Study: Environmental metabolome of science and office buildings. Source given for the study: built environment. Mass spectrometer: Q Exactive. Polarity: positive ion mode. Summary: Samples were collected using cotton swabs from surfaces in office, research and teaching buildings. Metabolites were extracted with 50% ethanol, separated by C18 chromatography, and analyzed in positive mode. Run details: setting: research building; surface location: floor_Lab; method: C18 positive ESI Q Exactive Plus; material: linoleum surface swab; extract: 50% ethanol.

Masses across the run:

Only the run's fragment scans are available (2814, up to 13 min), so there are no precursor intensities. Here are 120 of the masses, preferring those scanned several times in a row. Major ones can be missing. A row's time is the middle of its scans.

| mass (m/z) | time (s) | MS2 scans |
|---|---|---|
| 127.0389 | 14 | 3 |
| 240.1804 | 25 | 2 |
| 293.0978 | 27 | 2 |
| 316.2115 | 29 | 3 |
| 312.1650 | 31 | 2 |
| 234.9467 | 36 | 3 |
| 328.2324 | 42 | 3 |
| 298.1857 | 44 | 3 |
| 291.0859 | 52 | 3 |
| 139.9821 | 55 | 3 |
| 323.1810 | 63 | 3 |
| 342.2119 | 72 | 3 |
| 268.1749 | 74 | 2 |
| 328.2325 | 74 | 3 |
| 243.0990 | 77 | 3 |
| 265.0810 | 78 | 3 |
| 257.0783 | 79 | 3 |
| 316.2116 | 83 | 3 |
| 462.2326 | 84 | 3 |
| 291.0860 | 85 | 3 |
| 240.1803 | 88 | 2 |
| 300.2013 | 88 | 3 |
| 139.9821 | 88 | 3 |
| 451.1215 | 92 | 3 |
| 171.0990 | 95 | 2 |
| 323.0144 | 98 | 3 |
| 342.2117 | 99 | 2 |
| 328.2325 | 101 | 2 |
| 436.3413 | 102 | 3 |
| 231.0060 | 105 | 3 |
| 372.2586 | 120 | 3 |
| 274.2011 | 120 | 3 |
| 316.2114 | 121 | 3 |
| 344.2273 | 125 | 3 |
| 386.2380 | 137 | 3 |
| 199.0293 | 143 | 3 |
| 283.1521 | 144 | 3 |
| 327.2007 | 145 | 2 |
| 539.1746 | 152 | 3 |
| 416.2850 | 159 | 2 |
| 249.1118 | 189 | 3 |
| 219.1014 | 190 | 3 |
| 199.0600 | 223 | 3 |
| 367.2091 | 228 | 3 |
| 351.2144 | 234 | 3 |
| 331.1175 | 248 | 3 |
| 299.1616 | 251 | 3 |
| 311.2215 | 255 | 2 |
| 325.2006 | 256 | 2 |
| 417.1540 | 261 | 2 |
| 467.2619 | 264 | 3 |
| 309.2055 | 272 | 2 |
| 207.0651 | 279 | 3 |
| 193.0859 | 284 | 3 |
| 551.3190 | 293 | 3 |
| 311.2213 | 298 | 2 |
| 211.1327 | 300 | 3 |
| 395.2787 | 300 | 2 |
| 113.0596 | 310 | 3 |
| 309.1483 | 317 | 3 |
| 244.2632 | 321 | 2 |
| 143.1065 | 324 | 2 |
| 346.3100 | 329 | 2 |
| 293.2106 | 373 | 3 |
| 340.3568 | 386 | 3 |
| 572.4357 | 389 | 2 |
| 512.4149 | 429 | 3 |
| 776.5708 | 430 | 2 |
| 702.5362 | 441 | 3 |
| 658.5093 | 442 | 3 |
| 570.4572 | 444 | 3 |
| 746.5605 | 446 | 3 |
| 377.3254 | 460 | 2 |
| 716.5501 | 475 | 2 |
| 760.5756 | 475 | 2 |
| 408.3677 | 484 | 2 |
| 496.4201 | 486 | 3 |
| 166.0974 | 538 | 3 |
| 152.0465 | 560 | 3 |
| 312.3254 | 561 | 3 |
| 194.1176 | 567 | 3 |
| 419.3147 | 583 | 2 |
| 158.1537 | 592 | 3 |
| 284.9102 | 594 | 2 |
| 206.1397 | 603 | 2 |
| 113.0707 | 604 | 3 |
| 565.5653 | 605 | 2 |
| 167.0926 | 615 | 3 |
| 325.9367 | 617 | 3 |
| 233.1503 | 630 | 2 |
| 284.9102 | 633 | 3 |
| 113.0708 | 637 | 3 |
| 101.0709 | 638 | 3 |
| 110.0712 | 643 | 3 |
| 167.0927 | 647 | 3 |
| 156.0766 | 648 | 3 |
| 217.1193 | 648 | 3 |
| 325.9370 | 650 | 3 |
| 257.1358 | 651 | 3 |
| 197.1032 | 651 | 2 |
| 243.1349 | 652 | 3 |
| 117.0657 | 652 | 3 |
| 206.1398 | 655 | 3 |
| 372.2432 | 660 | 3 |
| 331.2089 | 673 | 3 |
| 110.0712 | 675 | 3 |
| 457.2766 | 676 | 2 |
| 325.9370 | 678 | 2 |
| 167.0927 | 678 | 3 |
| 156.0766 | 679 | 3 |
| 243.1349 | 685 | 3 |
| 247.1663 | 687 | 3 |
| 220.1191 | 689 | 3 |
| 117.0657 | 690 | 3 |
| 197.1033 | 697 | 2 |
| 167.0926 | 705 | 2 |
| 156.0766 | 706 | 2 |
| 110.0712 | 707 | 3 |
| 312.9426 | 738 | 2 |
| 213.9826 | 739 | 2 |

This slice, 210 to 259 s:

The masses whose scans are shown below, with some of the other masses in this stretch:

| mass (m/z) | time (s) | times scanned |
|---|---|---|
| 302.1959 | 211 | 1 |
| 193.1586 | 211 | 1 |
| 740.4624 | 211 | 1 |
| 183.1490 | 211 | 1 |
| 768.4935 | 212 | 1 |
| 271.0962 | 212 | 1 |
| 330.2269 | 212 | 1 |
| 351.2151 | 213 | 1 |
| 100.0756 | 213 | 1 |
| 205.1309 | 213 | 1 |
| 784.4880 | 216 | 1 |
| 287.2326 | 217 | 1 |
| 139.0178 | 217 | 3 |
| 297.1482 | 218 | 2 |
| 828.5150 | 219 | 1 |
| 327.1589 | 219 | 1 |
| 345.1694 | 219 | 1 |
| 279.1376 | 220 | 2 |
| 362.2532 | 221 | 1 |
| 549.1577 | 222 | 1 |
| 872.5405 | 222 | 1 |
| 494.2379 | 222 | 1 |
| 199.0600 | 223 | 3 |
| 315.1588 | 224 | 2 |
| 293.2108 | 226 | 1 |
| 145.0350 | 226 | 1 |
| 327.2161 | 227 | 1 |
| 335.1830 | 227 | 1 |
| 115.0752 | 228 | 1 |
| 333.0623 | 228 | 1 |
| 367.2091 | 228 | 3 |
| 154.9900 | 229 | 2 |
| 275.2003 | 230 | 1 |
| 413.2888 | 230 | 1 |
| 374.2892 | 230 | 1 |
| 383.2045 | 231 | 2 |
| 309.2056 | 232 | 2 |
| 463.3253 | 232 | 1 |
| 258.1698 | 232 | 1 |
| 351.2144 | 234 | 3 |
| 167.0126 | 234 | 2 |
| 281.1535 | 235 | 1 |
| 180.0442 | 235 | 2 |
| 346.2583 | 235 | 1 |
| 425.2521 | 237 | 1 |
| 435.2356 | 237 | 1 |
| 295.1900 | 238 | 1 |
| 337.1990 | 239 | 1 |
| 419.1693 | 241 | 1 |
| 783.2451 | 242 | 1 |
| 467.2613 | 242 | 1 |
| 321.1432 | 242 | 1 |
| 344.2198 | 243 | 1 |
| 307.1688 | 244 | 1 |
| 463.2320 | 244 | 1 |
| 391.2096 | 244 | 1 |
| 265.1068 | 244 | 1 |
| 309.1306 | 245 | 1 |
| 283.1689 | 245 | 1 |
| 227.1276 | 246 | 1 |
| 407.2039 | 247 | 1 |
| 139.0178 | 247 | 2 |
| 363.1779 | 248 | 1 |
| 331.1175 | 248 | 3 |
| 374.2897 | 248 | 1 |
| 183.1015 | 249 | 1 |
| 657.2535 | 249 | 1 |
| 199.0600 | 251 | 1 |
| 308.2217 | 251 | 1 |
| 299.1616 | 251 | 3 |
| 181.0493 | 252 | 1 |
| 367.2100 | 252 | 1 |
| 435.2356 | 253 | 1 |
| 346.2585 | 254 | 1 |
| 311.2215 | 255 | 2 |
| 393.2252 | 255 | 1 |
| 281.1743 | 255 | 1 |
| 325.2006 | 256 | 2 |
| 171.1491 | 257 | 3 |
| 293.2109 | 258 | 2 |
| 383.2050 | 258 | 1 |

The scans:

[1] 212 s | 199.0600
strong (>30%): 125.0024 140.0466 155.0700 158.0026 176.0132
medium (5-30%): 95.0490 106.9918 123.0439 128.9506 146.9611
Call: Likely formula C9H10O5 ([M+H]+, ion C9H11O5+).

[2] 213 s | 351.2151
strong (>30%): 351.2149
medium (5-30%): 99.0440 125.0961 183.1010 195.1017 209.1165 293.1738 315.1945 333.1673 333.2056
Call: Composition C20H31O5+; not identified further. A better scan would help confirm this.
Fragment ions:
- 351.2149: C20H31O5+ precursor
- 333.2056: C20H29O4+
- 315.1945: C20H27O3+
- 293.1738: C17H25O4+
- 209.1165: C12H17O3+
- 195.1017: C11H15O3+
- 183.1010: C10H15O3+
- 125.0961: C8H13O+
- 99.0440: C5H7O2+

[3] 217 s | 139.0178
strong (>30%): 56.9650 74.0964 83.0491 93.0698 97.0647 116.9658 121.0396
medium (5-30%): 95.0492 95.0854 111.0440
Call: Unknown.

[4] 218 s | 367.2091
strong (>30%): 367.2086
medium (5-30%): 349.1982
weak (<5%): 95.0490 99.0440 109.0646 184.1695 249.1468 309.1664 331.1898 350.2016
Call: Likely formula C18H32O6 ([M+Na]+, ion C18H32NaO6+).
Fragment ions:
- 367.2086: C18H32NaO6+ precursor
- 349.1982: C18H30NaO5+
- 309.1664: C15H26NaO5+
- 109.0646: C7H9O+
- 99.0440: C5H7O2+
- 95.0490: C6H7O+
Ranked candidates for C18H32O6 [M+Na]+:
- delta14-9-PhytoF, CCC(O)C=CC(O)C1CC(O)C(CCCCCCCC(=O)O)O1 (9%)
- delta10-13-PhytoF, CCC1OC(C(O)C=CC(O)CCCCCCCC(=O)O)CC1O (5%)
- FA 18:2+4O, CCC(O)C1CC(O)C(C=CC(O)CCCCCCCC(=O)O)O1 (4%)
- delta14-10-PhytoF, CCC(O)C=CC1OC(C(O)CCCCCCCC(=O)O)CC1O (3%)
- other (79%)

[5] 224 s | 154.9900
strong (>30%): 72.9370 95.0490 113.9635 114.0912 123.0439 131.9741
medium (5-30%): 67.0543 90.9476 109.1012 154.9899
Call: Likely iron adduct ion: FeC4H7N2O+. A better scan would help confirm this.

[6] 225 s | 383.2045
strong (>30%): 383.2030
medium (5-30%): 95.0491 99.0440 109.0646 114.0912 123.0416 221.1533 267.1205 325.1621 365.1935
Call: Neutral losses: H2O to 365.1935. By mass alone: 114.0912 C6H12NO+, 109.0646 C7H9O+, 99.0440 C5H7O2+, 95.0491 C6H7O+.

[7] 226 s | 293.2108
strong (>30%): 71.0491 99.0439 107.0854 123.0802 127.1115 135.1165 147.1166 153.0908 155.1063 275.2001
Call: Composition C18H29O3+; not identified further.
Fragment ions:
- 275.2001: C18H27O2+
- 155.1063: C9H15O2+
- 153.0908: C9H13O2+
- 147.1166: C11H15+
- 135.1165: C10H15+
- 127.1115: C8H15O+
- 123.0802: C8H11O+
- 107.0854: C8H11+
- 99.0439: C5H7O2+
- 71.0491: C4H7O+

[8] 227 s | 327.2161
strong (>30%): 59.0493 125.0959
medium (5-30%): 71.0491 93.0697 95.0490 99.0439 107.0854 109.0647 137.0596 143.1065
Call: Elutes with scan 4, and the two masses fit one molecule, C18H32O6, as [M+Na]+ there and [M+H-H2O]+ here. The ion is then C18H31O5+.
Fragment ions:
- 143.1065: C8H15O2+
- 137.0596: C8H9O2+
- 125.0959: C8H13O+
- 109.0647: C7H9O+
- 107.0854: C8H11+
- 99.0439: C5H7O2+
- 95.0490: C6H7O+
- 93.0697: C7H9+
- 71.0491: C4H7O+
- 59.0493: C3H7O+

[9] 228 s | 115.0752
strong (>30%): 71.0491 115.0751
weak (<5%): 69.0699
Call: Composition C6H11O2+; not identified further.
Fragment ions:
- 115.0751: C6H11O2+ precursor
- 71.0491: C4H7O+
- 69.0699: C5H9+

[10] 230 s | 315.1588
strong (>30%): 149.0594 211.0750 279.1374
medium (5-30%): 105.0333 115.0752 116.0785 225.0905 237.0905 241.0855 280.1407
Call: Composition C19H23O4+; not identified further.
Fragment ions:
- 279.1374: C19H19O2+
- 241.0855: C15H13O3+
- 237.0905: C16H13O2+
- 225.0905: C15H13O2+
- 211.0750: C14H11O2+
- 149.0594: C9H9O2+
- 115.0752: C6H11O2+
- 105.0333: C7H5O+

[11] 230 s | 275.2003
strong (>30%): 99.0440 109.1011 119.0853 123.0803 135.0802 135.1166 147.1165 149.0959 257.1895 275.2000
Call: Composition C18H27O2+; not identified further.
Fragment ions:
- 275.2000: C18H27O2+ precursor
- 257.1895: C18H25O+
- 149.0959: C10H13O+
- 147.1165: C11H15+
- 135.1166: C10H15+
- 135.0802: C9H11O+
- 123.0803: C8H11O+
- 119.0853: C9H11+
- 109.1011: C8H13+
- 99.0440: C5H7O2+

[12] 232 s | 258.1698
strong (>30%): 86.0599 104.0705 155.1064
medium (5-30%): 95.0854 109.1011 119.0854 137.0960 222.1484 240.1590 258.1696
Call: Likely formula C13H23NO4 ([M+H]+, ion C13H24NO4+).
Fragment ions:
- 258.1696: C13H24NO4+ precursor
- 240.1590: C13H22NO3+
- 222.1484: C13H20NO2+
- 155.1064: C9H15O2+
- 137.0960: C9H13O+
- 119.0854: C9H11+
- 109.1011: C8H13+
- 104.0705: C4H10NO2+
- 95.0854: C7H11+
- 86.0599: C4H8NO+

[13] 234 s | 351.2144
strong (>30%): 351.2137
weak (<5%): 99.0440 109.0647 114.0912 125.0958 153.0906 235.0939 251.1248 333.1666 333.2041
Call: Likely formula C18H32O5 ([M+Na]+, ion C18H32NaO5+). A better scan would help confirm this.
Fragment ions:
- 351.2137: C18H32NaO5+ precursor
- 333.2041: C18H30NaO4+
- 251.1248: C12H20NaO4+
- 235.0939: C11H16NaO4+
- 153.0906: C9H13O2+
- 125.0958: C8H13O+
- 109.0647: C7H9O+
- 99.0440: C5H7O2+

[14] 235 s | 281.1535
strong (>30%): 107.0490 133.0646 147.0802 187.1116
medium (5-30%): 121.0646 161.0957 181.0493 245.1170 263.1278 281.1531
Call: Composition C19H21O2+; not identified further.
Fragment ions:
- 281.1531: C19H21O2+ precursor
- 187.1116: C13H15O+
- 161.0957: C11H13O+
- 147.0802: C10H11O+
- 133.0646: C9H9O+
- 121.0646: C8H9O+
- 107.0490: C7H7O+

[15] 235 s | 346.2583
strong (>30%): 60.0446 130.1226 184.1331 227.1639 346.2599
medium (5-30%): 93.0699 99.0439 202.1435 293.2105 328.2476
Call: Comes out with scan 13, and together they fit one molecule, C18H32O5, as [M+Na]+ there and [M+NH4]+ here. So this ion is probably C18H36NO5+.
Fragment ions:
- 346.2599: C18H36NO5+ precursor
- 328.2476: C18H34NO4+
- 293.2105: C18H29O3+
- 227.1639: C13H23O3+
- 202.1435: C10H20NO3+
- 184.1331: C10H18NO2+
- 99.0439: C5H7O2+
- 93.0699: C7H9+

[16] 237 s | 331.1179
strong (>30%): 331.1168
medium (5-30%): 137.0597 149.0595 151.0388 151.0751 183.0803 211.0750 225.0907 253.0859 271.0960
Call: Likely formula C18H18O6 ([M+H]+, ion C18H19O6+).
Fragment ions:
- 331.1168: C18H19O6+ precursor
- 271.0960: C16H15O4+
- 253.0859: C16H13O3+
- 225.0907: C15H13O2+
- 211.0750: C14H11O2+
- 183.0803: C13H11O+
- 151.0751: C9H11O2+
- 151.0388: C8H7O3+
- 149.0595: C9H9O2+
- 137.0597: C8H9O2+

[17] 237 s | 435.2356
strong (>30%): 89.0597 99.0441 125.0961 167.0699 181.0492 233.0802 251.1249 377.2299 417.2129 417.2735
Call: By mass alone: 125.0961 C8H13O+, 99.0441 C5H7O2+, 89.0597 C4H9O2+. Often a marker: 89.0597 (polyethylene glycol unit); isomers are possible.

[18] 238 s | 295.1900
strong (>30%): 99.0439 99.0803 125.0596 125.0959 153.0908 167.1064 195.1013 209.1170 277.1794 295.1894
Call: Likely formula C17H26O4 ([M+H]+, ion C17H27O4+).
Fragment ions:
- 295.1894: C17H27O4+ precursor
- 277.1794: C17H25O3+
- 209.1170: C12H17O3+
- 195.1013: C11H15O3+
- 167.1064: C10H15O2+
- 153.0908: C9H13O2+
- 125.0959: C8H13O+
- 125.0596: C7H9O2+
- 99.0803: C6H11O+
- 99.0439: C5H7O2+

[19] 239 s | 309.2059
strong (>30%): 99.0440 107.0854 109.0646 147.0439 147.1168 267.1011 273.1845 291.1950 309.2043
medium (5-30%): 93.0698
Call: Composition C18H29O4+; not identified further.
Fragment ions:
- 309.2043: C18H29O4+ precursor
- 291.1950: C18H27O3+
- 273.1845: C18H25O2+
- 147.1168: C11H15+
- 147.0439: C9H7O2+
- 109.0646: C7H9O+
- 107.0854: C8H11+
- 99.0440: C5H7O2+
- 93.0698: C7H9+

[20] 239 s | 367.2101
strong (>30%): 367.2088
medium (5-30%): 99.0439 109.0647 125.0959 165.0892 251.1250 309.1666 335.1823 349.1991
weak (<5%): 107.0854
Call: Neutral losses: H2O to 349.1991. By mass alone: 125.0959 C8H13O+, 109.0647 C7H9O+, 107.0854 C8H11+, 99.0439 C5H7O2+.

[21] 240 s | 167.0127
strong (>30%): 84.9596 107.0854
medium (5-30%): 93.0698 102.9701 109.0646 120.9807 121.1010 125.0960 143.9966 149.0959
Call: Likely inorganic or metal-containing ion. A better scan would help confirm this.

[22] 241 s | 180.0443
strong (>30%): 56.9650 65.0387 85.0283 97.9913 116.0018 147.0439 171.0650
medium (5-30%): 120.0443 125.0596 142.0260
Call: By mass alone: 85.0283 C4H5O2+.

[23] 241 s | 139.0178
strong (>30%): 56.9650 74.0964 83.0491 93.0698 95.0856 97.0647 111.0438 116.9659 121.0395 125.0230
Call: No confident match or formula.

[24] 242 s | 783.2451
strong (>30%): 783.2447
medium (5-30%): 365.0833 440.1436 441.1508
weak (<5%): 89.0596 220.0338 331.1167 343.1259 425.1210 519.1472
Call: Likely formula C37H44O17 ([M+Na]+, ion C37H44NaO17+).
Fragment ions:
- 783.2447: C37H44NaO17+ precursor
- 519.1472: C23H28NaO12+
- 441.1508: C22H26NaO8+
- 440.1436: C22H25NaO8+•
- 425.1210: C21H22NaO8+
- 365.0833: C15H18NaO9+
- 331.1167: C18H19O6+
- 220.0338: C9H9NaO5+•
- 89.0596: C4H9O2+
Ranked candidates for C37H44O17 [M+Na]+:
- COc1cc(C(=O)OCC2OC(Oc3c(OC)cc(C4OCC5C(c6cc(OC)c(O)c(OC)c6)OCC45)cc3OC)C(O)C(O)C2O)cc(OC)c1O (in silico) (18%)
- other (82%)

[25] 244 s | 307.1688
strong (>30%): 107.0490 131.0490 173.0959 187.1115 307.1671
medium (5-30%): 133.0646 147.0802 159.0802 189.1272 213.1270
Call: Composition C21H23O2+; not identified further.
Fragment ions:
- 307.1671: C21H23O2+ precursor
- 213.1270: C15H17O+
- 189.1272: C13H17O+
- 187.1115: C13H15O+
- 173.0959: C12H13O+
- 159.0802: C11H11O+
- 147.0802: C10H11O+
- 133.0646: C9H9O+
- 131.0490: C9H7O+
- 107.0490: C7H7O+

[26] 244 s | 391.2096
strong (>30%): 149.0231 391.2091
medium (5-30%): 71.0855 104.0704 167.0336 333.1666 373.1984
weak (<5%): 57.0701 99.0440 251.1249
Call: Ion formula probably C20H32NaO6+.
Fragment ions:
- 391.2091: C20H32NaO6+ precursor
- 373.1984: C20H30NaO5+
- 333.1666: C17H26NaO5+
- 251.1249: C12H20NaO4+
- 167.0336: C8H7O4+
- 149.0231: C8H5O3+
- 99.0440: C5H7O2+
- 71.0855: C5H11+
- 57.0701: C4H9+

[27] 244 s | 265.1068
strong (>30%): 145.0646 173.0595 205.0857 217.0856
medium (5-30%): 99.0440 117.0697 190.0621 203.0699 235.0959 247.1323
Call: Composition C14H17O5+; not identified further.
Fragment ions:
- 235.0959: C13H15O4+
- 217.0856: C13H13O3+
- 205.0857: C12H13O3+
- 203.0699: C12H11O3+
- 190.0621: C11H10O3+•
- 173.0595: C11H9O2+
- 145.0646: C10H9O+
- 117.0697: C9H9+
- 99.0440: C5H7O2+

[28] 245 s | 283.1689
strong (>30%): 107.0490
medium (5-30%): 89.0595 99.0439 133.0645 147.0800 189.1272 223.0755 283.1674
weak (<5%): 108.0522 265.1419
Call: Composition C19H23O2+; not identified further.
Fragment ions:
- 283.1674: C19H23O2+ precursor
- 189.1272: C13H17O+
- 147.0800: C10H11O+
- 133.0645: C9H9O+
- 107.0490: C7H7O+
- 99.0439: C5H7O2+

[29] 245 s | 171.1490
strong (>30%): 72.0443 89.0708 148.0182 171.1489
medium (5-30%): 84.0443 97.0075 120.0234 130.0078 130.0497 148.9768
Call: Tentatively 3-Cyclohexyl-1,1-dimethylurea, CN(C)C(=O)NC1CCCCC1 or a related isomer (C9H18N2O, [M+H]+).
Fragment ions:
- 171.1489: C9H19N2O+ precursor
- 89.0708: C3H9N2O+
- 84.0443: C4H6NO+
- 72.0443: C3H6NO+
Ranked candidates for C9H18N2O [M+H]+:
- 3-Cyclohexyl-1,1-dimethylurea, CN(C)C(=O)NC1CCCCC1 (47%)
- other (53%)

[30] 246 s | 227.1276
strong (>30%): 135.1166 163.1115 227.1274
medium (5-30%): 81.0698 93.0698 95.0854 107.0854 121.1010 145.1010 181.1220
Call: Likely formula C12H18O4 ([M+H]+, ion C12H19O4+).
Fragment ions:
- 227.1274: C12H19O4+ precursor
- 181.1220: C11H17O2+
- 163.1115: C11H15O+
- 145.1010: C11H13+
- 135.1166: C10H15+
- 121.1010: C9H13+
- 107.0854: C8H11+
- 95.0854: C7H11+
- 93.0698: C7H9+
- 81.0698: C6H9+

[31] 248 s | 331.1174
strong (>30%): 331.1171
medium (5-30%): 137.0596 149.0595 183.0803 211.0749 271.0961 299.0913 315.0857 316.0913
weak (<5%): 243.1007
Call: Likely formula C18H18O6 ([M+H]+, ion C18H19O6+).
Fragment ions:
- 331.1171: C18H19O6+ precursor
- 315.0857: C17H15O6+
- 299.0913: C17H15O5+
- 271.0961: C16H15O4+
- 243.1007: C15H15O3+
- 211.0749: C14H11O2+
- 183.0803: C13H11O+
- 149.0595: C9H9O2+
- 137.0596: C8H9O2+

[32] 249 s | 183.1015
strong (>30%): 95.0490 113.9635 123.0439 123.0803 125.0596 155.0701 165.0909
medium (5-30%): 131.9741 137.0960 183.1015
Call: Composition C10H15O3+; not identified further.
Fragment ions:
- 183.1015: C10H15O3+ precursor
- 165.0909: C10H13O2+
- 155.0701: C8H11O3+
- 137.0960: C9H13O+
- 125.0596: C7H9O2+
- 123.0803: C8H11O+
- 123.0439: C7H7O2+
- 95.0490: C6H7O+

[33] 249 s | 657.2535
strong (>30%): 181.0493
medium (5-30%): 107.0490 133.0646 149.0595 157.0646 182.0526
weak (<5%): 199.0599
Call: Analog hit: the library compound | O=C(CCc1ccc(O)cc1)CC(CCc1ccc(O)cc1)OC1OC(COC(=O)C=Cc2ccc(O)cc2)C(O)C(O)C1O | [M+H]+ | delta +34.0055 | +H2O2. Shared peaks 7, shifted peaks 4. Likely C34H40O13, observed as [M+H]+. Most simply two hydroxyls across a double bond, position undetermined. The link is tentative.
Fragment ions:
- 199.0599: C9H11O5+
- 181.0493: C9H9O4+
- 157.0646: C11H9O+
- 149.0595: C9H9O2+
- 133.0646: C9H9O+
- 107.0490: C7H7O+

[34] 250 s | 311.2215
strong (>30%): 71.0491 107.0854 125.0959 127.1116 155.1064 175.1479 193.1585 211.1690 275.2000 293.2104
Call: Composition C18H31O4+; not identified further.
Fragment ions:
- 293.2104: C18H29O3+
- 275.2000: C18H27O2+
- 211.1690: C13H23O2+
- 193.1585: C13H21O+
- 175.1479: C13H19+
- 155.1064: C9H15O2+
- 127.1116: C8H15O+
- 125.0959: C8H13O+
- 107.0854: C8H11+
- 71.0491: C4H7O+

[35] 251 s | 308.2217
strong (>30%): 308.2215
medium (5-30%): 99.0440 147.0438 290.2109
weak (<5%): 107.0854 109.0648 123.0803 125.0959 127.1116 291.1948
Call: Composition C18H30NO3+; not identified further.
Fragment ions:
- 308.2215: C18H30NO3+ precursor
- 291.1948: C18H27O3+
- 290.2109: C18H28NO2+
- 147.0438: C9H7O2+
- 127.1116: C8H15O+
- 125.0959: C8H13O+
- 123.0803: C8H11O+
- 109.0648: C7H9O+
- 107.0854: C8H11+
- 99.0440: C5H7O2+

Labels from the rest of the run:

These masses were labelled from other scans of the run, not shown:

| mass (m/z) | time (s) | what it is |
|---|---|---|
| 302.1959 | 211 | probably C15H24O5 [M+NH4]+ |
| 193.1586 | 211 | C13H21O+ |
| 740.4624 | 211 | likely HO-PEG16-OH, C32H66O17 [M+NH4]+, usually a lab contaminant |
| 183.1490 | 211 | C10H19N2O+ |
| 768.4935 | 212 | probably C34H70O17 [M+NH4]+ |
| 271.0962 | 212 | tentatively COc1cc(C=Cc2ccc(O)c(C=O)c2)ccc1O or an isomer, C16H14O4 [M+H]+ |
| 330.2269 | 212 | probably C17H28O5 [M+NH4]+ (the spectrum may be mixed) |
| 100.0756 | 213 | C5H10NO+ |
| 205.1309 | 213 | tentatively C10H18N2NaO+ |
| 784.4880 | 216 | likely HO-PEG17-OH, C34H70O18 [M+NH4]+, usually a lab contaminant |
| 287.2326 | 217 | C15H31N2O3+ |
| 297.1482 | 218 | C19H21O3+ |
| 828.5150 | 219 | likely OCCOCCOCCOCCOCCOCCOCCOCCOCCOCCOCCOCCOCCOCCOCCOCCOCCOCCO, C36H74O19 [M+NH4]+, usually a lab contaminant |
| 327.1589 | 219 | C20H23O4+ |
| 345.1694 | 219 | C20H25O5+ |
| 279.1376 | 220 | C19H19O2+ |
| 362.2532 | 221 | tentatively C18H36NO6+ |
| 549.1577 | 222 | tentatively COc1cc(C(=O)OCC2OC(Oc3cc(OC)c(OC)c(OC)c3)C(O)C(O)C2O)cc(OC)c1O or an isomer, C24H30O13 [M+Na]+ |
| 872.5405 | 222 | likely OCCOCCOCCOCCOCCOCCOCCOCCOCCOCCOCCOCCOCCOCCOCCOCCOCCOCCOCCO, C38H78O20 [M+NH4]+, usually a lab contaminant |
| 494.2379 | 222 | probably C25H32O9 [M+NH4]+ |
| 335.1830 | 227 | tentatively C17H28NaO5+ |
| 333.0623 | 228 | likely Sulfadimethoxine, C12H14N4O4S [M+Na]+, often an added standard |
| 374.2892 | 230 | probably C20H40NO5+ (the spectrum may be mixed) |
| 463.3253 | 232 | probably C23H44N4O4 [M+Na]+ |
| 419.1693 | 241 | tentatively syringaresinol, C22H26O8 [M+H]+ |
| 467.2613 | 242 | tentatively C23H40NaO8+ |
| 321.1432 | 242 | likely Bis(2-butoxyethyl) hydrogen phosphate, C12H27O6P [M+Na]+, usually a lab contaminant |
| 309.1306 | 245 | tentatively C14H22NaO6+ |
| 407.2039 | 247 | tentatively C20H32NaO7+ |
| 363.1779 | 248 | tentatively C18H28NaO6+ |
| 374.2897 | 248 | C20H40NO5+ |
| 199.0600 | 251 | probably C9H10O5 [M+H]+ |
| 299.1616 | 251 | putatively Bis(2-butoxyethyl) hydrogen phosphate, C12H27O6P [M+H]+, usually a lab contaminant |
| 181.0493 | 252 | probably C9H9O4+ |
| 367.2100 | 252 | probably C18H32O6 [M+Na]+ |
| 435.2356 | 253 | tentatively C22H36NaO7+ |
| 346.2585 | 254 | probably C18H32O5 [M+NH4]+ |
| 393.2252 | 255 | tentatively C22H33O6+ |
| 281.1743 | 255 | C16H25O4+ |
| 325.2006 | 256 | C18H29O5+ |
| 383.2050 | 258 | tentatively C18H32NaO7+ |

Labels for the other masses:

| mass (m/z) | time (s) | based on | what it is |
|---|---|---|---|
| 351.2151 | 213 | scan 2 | probably C20H31O5+ |
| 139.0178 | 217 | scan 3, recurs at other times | unlabelled (perhaps background, or a peak's tail) |
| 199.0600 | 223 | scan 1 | probably C9H10O5 [M+H]+ |
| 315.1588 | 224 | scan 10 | C19H23O4+ |
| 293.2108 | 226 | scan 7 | C18H29O3+ |
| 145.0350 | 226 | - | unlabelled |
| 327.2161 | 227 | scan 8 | probably C18H30O5 [M+H]+ |
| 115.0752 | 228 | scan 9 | C6H11O2+ |
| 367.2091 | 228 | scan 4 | probably C18H32O6 [M+Na]+ |
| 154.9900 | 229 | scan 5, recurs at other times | probably an iron adduct ion (perhaps background, or a peak's tail) |
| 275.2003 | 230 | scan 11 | C18H27O2+ |
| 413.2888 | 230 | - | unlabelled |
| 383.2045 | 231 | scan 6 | unlabelled |
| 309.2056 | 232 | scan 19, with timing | probably [M+H-H2O]+ of the molecule that gives 327.2161 (C18H30O5) |
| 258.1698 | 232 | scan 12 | probably C13H23NO4 [M+H]+ |
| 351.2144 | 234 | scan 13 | probably C18H32O5 [M+Na]+ |
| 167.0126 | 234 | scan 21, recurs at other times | probably an inorganic or metal-containing ion (perhaps background, or a peak's tail) |
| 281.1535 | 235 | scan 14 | C19H21O2+ |
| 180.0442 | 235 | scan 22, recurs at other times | unlabelled (perhaps background, or a peak's tail) |
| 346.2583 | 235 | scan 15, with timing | probably [M+NH4]+ of the molecule that gives 351.2144 (C18H32O5) |
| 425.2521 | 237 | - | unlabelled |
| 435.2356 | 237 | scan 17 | unlabelled |
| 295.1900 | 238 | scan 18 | probably C17H26O4 [M+H]+ |
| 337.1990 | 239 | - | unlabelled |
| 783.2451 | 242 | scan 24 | probably C37H44O17 [M+Na]+ |
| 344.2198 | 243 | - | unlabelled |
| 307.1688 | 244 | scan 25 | C21H23O2+ |
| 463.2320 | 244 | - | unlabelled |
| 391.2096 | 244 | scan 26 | tentatively C20H32NaO6+ |
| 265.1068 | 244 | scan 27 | C14H17O5+ |
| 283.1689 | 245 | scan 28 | C19H23O2+ |
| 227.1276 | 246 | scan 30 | probably C12H18O4 [M+H]+ |
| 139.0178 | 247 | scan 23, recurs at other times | unlabelled (perhaps background, or a peak's tail) |
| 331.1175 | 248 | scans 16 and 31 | probably C18H18O6 [M+H]+ |
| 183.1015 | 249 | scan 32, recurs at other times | C10H15O3+ (perhaps background, or a peak's tail) |
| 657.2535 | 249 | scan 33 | probably C34H40O13 [M+H]+ |
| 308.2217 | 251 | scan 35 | C18H30NO3+ |
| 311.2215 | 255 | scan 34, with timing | probably [M+H-H2O]+ of the molecule that gives 346.2585 (C18H32O5) |
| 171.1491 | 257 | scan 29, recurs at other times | tentatively 3-Cyclohexyl-1,1-dimethylurea or an isomer, C9H18N2O [M+H]+ (perhaps background, or a peak's tail) |
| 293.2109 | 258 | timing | probably [M+H-2H2O]+ of the molecule that gives 346.2585 (C18H32O5) |

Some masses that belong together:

- At 227 s, 2 masses probably come from one molecule, C18H30O5: 327.2161 [M+H]+ and 309.2056 [M+H-H2O]+.
- At 234 s, 2 masses probably come from one molecule, C18H32O5: 351.2144 [M+Na]+ and 346.2583 [M+NH4]+.
- At 254 s, 3 masses probably come from one molecule, C18H32O5: 346.2585 [M+NH4]+, 311.2215 [M+H-H2O]+ and 293.2109 [M+H-2H2O]+.